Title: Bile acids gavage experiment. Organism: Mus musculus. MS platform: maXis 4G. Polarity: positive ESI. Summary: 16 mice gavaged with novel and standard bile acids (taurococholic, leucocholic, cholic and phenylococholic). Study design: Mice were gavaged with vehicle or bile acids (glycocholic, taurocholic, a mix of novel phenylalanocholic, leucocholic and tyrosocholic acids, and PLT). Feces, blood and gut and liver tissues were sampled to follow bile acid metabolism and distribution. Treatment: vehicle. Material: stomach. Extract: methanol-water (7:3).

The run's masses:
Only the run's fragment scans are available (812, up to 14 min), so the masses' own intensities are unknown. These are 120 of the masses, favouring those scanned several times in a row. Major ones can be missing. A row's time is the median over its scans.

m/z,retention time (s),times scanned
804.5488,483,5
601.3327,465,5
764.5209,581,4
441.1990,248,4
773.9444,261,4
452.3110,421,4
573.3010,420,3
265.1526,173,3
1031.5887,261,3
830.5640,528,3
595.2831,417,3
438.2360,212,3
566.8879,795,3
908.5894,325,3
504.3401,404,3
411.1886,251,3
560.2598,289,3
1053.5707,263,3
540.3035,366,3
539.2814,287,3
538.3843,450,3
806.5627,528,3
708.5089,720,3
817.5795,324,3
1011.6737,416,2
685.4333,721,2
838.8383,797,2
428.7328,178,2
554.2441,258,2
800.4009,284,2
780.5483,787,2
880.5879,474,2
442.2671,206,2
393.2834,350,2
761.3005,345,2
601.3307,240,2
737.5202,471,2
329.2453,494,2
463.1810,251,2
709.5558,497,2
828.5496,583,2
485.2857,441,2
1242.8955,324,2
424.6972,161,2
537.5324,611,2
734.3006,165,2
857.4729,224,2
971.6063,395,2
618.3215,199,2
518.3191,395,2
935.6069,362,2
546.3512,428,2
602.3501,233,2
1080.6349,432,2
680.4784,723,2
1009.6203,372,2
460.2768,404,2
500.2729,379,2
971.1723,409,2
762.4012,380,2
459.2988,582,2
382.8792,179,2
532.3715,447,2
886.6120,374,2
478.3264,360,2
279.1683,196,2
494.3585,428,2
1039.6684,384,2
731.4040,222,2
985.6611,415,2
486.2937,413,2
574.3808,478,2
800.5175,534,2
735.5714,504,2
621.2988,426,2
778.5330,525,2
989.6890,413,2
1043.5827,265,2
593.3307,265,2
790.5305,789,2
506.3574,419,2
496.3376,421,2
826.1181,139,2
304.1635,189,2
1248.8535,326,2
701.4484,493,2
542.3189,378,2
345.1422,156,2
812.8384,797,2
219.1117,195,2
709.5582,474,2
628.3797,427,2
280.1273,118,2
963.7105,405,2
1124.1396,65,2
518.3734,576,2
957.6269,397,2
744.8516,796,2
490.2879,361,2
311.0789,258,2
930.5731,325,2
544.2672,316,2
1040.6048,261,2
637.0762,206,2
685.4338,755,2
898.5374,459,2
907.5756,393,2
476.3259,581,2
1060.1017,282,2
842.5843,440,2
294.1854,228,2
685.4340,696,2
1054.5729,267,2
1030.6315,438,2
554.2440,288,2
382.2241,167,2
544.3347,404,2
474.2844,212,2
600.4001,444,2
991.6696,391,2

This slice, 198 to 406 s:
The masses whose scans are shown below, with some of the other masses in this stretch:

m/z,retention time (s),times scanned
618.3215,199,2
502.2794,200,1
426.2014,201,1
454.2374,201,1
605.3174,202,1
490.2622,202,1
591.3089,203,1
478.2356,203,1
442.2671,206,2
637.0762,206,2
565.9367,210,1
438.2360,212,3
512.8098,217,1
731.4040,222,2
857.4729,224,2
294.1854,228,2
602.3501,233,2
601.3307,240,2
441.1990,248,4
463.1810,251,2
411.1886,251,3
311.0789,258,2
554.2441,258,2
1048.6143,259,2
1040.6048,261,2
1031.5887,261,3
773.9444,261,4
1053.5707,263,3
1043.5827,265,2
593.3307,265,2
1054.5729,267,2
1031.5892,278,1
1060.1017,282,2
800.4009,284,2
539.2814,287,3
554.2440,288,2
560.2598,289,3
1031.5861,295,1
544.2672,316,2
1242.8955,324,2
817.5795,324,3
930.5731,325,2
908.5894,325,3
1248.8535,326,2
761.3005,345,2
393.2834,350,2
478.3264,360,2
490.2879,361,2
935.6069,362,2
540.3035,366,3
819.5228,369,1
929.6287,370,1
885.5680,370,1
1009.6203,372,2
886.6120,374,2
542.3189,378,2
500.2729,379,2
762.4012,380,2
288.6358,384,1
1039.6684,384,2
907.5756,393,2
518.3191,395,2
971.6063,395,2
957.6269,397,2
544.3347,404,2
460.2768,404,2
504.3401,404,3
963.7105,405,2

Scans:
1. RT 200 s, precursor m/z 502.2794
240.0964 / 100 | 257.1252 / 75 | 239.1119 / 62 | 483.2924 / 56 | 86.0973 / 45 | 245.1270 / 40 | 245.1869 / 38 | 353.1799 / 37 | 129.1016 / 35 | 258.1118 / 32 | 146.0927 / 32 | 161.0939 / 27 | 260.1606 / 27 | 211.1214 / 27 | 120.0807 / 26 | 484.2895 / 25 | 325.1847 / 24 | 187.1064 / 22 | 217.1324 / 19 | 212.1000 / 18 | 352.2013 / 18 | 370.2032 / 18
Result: Small ions: 146.0927 C5H12N3O2+, 120.0807 C8H10N+, 86.0973 C5H12N+. Possible markers: 120.0807 (phenylalanine immonium), 86.0973 (leucine or isoleucine immonium).

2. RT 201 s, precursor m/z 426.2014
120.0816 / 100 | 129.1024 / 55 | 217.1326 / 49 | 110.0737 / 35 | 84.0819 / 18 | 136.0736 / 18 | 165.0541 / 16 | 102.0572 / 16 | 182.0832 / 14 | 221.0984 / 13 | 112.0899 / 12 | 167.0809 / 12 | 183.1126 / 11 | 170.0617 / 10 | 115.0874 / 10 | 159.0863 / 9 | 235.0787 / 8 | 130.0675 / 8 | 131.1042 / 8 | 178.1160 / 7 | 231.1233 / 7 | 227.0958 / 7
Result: Small ions: 129.1024 C6H13N2O+, 120.0816 C8H10N+, 115.0874 C5H11N2O+. Possible markers: 120.0816 (phenylalanine immonium).

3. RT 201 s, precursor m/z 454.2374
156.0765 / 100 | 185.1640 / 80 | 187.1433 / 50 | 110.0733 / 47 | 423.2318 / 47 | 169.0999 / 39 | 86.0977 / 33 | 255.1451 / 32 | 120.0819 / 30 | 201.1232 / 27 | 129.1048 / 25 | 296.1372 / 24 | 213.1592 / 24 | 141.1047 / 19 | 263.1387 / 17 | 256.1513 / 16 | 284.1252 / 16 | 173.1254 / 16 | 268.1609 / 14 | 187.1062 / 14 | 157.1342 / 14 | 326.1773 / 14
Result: Small ions: 157.1342 C8H17N2O+, 156.0765 C6H10N3O2+.

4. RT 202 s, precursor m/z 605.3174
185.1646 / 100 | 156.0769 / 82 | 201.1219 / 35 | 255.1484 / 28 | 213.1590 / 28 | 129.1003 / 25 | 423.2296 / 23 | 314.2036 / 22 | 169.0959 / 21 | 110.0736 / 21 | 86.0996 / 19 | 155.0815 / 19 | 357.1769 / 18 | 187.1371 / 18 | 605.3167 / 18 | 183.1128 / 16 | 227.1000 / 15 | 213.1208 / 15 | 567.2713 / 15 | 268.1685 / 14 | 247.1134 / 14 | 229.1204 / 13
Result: Small ions: 156.0769 C6H10N3O2+.

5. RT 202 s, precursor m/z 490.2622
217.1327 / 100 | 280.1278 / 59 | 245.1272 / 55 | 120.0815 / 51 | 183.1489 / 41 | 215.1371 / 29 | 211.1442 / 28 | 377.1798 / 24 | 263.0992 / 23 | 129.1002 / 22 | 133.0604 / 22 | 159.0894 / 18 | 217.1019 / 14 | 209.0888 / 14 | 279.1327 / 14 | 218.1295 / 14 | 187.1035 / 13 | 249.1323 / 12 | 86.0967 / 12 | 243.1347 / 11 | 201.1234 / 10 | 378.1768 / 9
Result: Ion C24H36N5O6+, likely [M+H]+ of C24H35N5O6; structure open. This scan alone may not settle the call.
Peak assignments: 378.1768: C17H24N5O5+; 279.1327: C12H17N5O3+•; 263.0992: C8H15N4O6+; 243.1347: C11H19N2O4+; 218.1295: C12H16N3O+; 217.1327: C11H15N5+•; 217.1019: C17H13+; 211.1442: C11H19N2O2+; 209.0888: C5H13N4O5+; 201.1234: C9H17N2O3+; 183.1489: C10H19N2O+; 133.0604: C4H9N2O3+; 120.0815: C8H10N+; 86.0967: C5H12N+
Chance of each structure for C24H35N5O6 [M+H]+: CC(C)CC(N)C(=O)N1CCCC1C(=O)NC(Cc1ccccc1)C(=O)NC(CC(N)=O)C(=O)O (in silico), p=0.11; CCC(C)C(N)C(=O)N1CCCC1C(=O)NC(Cc1ccccc1)C(=O)NC(CC(N)=O)C(=O)O (in silico), p=0.04; other, p=0.85

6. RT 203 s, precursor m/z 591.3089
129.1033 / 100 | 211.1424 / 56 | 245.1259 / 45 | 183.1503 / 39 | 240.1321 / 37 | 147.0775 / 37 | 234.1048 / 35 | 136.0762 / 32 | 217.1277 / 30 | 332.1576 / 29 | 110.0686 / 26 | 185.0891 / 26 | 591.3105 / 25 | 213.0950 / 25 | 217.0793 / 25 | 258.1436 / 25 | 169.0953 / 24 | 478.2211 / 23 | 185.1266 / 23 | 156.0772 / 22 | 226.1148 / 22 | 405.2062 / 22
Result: Ion C28H43N6O8+, likely [M+H]+ of C28H42N6O8; structure open. This scan alone may not settle the call.
Peak assignments: 591.3105: C28H43N6O8+ precursor; 478.2211: C23H32N3O8+; 332.1576: C12H22N5O6+; 258.1436: C9H18N6O3+•; 234.1048: C17H14O+•; 226.1148: C5H16N5O5+; 211.1424: C9H17N5O+•; 183.1503: C10H19N2O+; 169.0953: C6H11N5O+•; 156.0772: C6H10N3O2+; 147.0775: C5H11N2O3+; 136.0762: C8H10NO+; 129.1033: C6H13N2O+

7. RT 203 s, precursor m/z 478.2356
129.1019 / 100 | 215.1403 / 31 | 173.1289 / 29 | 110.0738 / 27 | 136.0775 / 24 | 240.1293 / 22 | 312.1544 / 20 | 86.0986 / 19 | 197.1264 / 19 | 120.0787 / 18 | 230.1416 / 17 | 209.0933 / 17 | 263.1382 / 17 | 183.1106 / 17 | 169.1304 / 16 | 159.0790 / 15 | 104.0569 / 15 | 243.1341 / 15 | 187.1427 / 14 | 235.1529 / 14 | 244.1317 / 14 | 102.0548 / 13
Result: Small ions: 173.1289 C8H17N2O2+, 102.0548 C4H8NO2+.

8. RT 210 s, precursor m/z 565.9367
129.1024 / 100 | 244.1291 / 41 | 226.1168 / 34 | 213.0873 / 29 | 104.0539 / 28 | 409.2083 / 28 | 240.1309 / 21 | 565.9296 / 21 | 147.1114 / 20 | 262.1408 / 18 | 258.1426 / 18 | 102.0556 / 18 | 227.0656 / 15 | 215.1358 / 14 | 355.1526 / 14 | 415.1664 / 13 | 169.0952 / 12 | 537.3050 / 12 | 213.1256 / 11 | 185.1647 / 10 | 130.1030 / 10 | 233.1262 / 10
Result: Small ions: 129.1024 C6H13N2O+, 102.0556 C4H8NO2+.

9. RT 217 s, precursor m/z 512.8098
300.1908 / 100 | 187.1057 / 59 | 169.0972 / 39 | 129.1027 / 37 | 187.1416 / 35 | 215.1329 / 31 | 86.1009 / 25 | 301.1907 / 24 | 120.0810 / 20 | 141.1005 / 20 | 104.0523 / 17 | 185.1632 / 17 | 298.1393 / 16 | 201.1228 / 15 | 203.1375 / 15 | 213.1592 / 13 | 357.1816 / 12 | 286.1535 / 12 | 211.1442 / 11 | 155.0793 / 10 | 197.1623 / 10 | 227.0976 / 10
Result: Small ions: 129.1027 C6H13N2O+, 120.0810 C8H10N+. Possible markers: 120.0810 (phenylalanine immonium).

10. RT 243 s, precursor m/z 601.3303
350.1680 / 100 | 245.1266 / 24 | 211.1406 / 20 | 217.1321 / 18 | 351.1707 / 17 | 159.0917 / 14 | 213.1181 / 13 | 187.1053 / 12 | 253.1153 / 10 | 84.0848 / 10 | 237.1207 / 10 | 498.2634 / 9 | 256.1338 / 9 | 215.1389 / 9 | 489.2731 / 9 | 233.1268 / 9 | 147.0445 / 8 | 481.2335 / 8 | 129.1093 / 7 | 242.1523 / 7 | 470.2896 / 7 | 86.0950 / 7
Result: Small ions: 159.0917 C10H11N2+.

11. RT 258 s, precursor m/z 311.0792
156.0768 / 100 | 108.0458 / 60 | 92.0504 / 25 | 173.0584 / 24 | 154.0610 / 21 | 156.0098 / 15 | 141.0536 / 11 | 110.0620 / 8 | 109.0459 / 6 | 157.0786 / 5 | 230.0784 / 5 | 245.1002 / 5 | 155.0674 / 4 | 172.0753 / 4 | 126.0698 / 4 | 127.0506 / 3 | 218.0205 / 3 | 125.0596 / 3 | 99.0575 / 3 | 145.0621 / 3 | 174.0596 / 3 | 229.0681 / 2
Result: [M+H]+, C12H14N4O4S, COc1cc(NS(=O)(=O)c2ccc(N)cc2)nc(OC)n1, Sulfadimethoxine [level 2] Ambiguous: Sulfadoxine (COc1ncnc(NS(=O)(=O)c2ccc(N)cc2)c1OC) fits too.
Peak assignments: 173.0584: C9H7N3O+•; 156.0768: C6H10N3O2+; 156.0098: C4H4N4OS+•; 154.0610: C6H8N3O2+; 141.0536: C5H7N3O2+•; 127.0506: C5H7N2O2+; 125.0596: C7H9O2+; 92.0504: C6H6N+

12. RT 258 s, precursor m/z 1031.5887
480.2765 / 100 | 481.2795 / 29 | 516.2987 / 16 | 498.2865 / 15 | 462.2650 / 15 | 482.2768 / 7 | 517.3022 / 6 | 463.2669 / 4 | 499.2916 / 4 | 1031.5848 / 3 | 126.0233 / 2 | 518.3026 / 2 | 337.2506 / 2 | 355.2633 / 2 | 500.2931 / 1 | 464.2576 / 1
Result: Ion formula C52H91N2O14S2+; adduct and structure open.
Peak assignments: 1031.5848: C52H91N2O14S2+ precursor; 462.2650: C29H36NO4+

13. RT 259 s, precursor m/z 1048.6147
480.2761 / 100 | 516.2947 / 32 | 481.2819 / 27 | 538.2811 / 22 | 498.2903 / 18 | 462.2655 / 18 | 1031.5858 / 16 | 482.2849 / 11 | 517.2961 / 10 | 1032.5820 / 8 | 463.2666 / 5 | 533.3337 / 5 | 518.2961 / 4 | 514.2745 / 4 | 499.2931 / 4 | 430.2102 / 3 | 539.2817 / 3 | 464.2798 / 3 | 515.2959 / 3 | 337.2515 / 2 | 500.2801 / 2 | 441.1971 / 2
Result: Ion formula C52H94N3O14S2+; adduct and structure open. This ion alone may not settle the call.

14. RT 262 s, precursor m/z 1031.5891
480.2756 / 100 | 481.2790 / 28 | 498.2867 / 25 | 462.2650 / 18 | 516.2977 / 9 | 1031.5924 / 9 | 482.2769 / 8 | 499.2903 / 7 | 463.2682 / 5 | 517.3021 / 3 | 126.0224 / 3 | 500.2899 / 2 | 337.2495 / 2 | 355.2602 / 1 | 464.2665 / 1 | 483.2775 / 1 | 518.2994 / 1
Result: Ion formula C52H91N2O14S2+; adduct and structure open.
Peak assignments: 1031.5924: C52H91N2O14S2+ precursor; 462.2650: C29H36NO4+

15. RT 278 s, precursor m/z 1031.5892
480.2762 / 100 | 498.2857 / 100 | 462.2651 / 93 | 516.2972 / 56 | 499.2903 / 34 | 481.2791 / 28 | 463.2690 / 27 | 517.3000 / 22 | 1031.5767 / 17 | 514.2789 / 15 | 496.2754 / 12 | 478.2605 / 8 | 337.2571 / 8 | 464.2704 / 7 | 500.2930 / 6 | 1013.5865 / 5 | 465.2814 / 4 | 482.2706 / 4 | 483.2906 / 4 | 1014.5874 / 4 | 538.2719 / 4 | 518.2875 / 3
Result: Ion formula C52H91N2O14S2+; adduct and structure open. Likely class: Steroids and steroid derivatives.
Peak assignments: 1013.5865: C52H89N2O13S2+ loss of H2O; 462.2651: C29H36NO4+; 337.2571: C21H37OS+

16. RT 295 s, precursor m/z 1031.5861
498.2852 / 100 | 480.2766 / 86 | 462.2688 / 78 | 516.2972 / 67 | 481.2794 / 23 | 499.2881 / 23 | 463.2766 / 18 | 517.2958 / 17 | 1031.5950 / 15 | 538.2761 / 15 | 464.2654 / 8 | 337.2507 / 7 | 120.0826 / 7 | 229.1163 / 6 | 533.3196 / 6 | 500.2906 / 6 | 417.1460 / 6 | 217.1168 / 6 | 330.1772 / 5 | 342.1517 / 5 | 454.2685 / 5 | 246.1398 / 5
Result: Ion formula probably C52H91N2O14S2+.
Peak assignments: 1031.5950: C52H91N2O14S2+ precursor; 342.1517: C20H24NO2S+; 337.2507: C19H33N2O3+; 330.1772: C12H28NO9+

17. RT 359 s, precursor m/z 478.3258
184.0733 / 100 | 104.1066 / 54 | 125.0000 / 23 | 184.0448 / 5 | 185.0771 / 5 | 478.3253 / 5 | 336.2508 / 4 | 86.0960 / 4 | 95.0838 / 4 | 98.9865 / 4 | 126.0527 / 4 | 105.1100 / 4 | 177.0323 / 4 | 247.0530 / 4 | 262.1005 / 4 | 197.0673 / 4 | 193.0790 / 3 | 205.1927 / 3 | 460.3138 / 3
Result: Ion formula C24H49NO6P+; adduct and structure open.
Peak assignments: 478.3253: C24H49NO6P+ precursor; 184.0733: C5H15NO4P+; 125.0000: C2H6O4P+; 104.1066: C5H14NO+; 86.0960: C5H12N+

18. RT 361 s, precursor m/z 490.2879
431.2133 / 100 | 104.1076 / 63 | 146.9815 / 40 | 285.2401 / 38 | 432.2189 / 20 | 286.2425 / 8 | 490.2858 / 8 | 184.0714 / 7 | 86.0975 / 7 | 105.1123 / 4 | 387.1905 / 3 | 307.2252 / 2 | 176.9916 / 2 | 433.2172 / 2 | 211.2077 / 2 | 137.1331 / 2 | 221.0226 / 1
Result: C22H46NO7P, seen as [M+Na]+: LPC 14:0.
Peak assignments: 490.2858: C22H46NNaO7P+ precursor; 387.1905: C17H33NaO6P+; 146.9815: C2H5NaO4P+; 104.1076: C5H14NO+; 86.0975: C5H12N+

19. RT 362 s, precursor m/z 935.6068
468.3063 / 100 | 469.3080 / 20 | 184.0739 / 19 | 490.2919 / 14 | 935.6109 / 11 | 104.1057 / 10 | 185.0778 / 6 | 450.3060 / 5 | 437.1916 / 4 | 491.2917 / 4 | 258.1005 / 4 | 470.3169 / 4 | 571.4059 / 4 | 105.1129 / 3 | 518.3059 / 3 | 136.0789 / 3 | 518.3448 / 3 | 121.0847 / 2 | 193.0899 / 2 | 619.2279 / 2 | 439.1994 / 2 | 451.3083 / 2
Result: Elutes with scan 18, and the two masses fit one molecule, C22H46NO7P, as [M+Na]+ there and [2M+H]+ here. So this ion is probably C44H93N2O14P2+.
Peak assignments: 935.6109: C44H93N2O14P2+ precursor; 184.0739: C5H15NO4P+

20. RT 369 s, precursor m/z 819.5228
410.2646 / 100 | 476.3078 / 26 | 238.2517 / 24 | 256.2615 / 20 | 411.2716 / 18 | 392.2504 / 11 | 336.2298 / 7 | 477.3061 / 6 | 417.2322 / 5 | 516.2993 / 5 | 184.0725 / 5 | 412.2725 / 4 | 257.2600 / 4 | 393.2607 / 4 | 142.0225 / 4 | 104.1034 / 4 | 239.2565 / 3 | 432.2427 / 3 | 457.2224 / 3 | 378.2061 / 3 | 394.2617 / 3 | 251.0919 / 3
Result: A weak lead: LPE O-14:1, C19H40NO6P, [2M+H]+. This ion alone may not settle the call.
Peak assignments: 477.3061: C24H45O9+; 336.2298: C16H35NO4P+; 257.2600: C15H33N2O+

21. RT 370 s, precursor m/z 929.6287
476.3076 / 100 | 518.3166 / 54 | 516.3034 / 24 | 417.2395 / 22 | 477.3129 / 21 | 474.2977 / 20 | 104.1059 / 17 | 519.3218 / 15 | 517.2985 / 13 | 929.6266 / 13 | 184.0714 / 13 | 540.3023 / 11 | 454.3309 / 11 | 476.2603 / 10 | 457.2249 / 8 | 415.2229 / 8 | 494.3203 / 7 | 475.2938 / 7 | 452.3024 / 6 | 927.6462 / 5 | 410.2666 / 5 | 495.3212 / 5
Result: A weak lead: LPC O-14:0, C22H48NO6P, [2M+Na]+. This ion alone may not settle the call.

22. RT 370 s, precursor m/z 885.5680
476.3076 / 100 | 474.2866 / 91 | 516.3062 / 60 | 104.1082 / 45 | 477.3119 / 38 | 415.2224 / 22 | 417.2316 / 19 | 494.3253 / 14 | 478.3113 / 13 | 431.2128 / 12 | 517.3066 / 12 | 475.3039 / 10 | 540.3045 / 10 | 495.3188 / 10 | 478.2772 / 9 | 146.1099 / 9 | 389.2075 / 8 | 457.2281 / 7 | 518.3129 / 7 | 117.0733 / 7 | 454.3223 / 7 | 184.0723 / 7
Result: Not annotated.

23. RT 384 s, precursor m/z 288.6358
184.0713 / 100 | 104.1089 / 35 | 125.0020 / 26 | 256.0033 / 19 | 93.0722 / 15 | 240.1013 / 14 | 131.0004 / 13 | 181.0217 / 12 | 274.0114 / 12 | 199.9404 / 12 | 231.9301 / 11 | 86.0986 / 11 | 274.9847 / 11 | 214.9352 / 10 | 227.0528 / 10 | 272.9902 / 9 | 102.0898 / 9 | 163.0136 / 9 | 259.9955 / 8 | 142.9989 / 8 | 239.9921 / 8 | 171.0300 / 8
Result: Unknown.

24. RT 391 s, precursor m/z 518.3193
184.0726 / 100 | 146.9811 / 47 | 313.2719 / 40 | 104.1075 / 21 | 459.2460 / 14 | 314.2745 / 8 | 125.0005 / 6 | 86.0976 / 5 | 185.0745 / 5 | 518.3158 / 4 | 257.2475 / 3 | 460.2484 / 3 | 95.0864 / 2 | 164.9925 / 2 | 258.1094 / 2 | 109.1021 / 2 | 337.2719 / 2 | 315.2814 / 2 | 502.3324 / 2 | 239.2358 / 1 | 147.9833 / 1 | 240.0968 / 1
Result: Ion formula C24H50NNaO7P+; adduct and structure open. Likely class: Glycerophospholipids.
Peak assignments: 146.9811: C2H5NaO4P+; 104.1075: C5H14NO+

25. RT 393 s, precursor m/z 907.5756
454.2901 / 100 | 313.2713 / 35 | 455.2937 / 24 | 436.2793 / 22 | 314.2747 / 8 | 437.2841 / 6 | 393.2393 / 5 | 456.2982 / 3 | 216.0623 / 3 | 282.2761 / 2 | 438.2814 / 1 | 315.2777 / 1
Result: Ion formula C42H89N2O14P2+; adduct and structure open.

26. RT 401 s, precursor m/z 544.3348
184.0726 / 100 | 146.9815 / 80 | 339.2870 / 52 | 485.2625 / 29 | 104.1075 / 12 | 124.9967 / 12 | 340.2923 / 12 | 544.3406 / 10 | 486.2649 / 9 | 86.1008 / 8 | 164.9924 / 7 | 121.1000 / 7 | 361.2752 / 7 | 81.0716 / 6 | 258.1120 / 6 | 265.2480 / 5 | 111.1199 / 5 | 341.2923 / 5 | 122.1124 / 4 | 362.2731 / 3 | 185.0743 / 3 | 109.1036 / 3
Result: Ion formula C26H52NNaO7P+; adduct and structure open.
Peak assignments: 544.3406: C26H52NNaO7P+ precursor; 361.2752: C23H37O3+; 339.2870: C19H40NaO3+; 164.9924: C2H7NaO5P+; 146.9815: C2H5NaO4P+; 104.1075: C5H14NO+

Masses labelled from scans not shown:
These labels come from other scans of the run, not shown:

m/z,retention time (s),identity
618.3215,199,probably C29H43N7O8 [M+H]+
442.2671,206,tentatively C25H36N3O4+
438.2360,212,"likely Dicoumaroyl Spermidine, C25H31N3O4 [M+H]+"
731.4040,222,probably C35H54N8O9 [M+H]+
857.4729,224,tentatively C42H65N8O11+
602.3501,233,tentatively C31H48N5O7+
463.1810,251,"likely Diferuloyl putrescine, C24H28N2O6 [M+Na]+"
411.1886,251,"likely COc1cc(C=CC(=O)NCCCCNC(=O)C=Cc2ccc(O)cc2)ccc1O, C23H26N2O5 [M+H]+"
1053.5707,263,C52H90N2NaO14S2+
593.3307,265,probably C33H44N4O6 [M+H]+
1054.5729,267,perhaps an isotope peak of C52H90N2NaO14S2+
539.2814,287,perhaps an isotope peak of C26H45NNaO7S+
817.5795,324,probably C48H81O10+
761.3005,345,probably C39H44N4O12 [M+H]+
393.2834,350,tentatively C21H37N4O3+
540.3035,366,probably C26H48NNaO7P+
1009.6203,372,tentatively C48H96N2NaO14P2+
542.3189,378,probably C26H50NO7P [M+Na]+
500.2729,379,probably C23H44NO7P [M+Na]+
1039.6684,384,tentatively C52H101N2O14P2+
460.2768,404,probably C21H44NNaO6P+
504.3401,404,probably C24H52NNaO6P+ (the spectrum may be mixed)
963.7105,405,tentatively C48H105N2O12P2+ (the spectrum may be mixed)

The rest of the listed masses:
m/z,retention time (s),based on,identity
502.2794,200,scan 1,unknown
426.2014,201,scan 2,unknown
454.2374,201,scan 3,unknown
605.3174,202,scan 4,unknown
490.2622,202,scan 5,probably C24H35N5O6 [M+H]+
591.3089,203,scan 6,probably C28H42N6O8 [M+H]+
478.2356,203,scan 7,unknown
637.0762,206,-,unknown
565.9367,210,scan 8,unknown
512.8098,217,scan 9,unknown
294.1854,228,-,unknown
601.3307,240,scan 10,unknown
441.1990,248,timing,probably [M+H]+ of the molecule that gives 463.1810 (likely Diferuloyl putrescine)
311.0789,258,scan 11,"putatively Sulfadimethoxine or an isomer, C12H14N4O4S [M+H]+, often an added standard"
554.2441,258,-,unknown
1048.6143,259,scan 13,probably C52H94N3O14S2+
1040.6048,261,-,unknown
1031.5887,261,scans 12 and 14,C52H91N2O14S2+
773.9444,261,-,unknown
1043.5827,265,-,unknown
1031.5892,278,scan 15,C52H91N2O14S2+
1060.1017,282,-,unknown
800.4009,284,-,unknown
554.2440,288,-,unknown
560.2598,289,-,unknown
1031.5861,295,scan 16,tentatively C52H91N2O14S2+
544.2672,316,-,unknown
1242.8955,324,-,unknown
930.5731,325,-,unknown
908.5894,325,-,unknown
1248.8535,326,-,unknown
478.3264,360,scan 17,C24H49NO6P+
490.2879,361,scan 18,"putatively LPC 14:0, C22H46NO7P [M+Na]+"
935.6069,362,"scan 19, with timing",probably [2M+H]+ of the molecule that gives 490.2879 (putatively LPC 14:0)
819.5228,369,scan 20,"tentatively LPE O-14:1, C19H40NO6P [2M+H]+"
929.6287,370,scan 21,"tentatively LPC O-14:0, C22H48NO6P [2M+Na]+"
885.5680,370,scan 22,unknown
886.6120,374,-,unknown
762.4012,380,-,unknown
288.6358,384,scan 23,unknown
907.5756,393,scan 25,C42H89N2O14P2+
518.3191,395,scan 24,C24H50NNaO7P+
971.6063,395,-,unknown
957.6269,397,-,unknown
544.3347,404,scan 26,C26H52NNaO7P+

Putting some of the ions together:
- At 251 s, 2 masses probably come from one molecule, likely Diferuloyl putrescine (C24H28N2O6): 463.1810 [M+Na]+ and 441.1990 [M+H]+.
- At 361 s, 2 masses probably come from one molecule, putatively LPC 14:0 (C22H46NO7P): 490.2879 [M+Na]+ and 935.6069 [2M+H]+.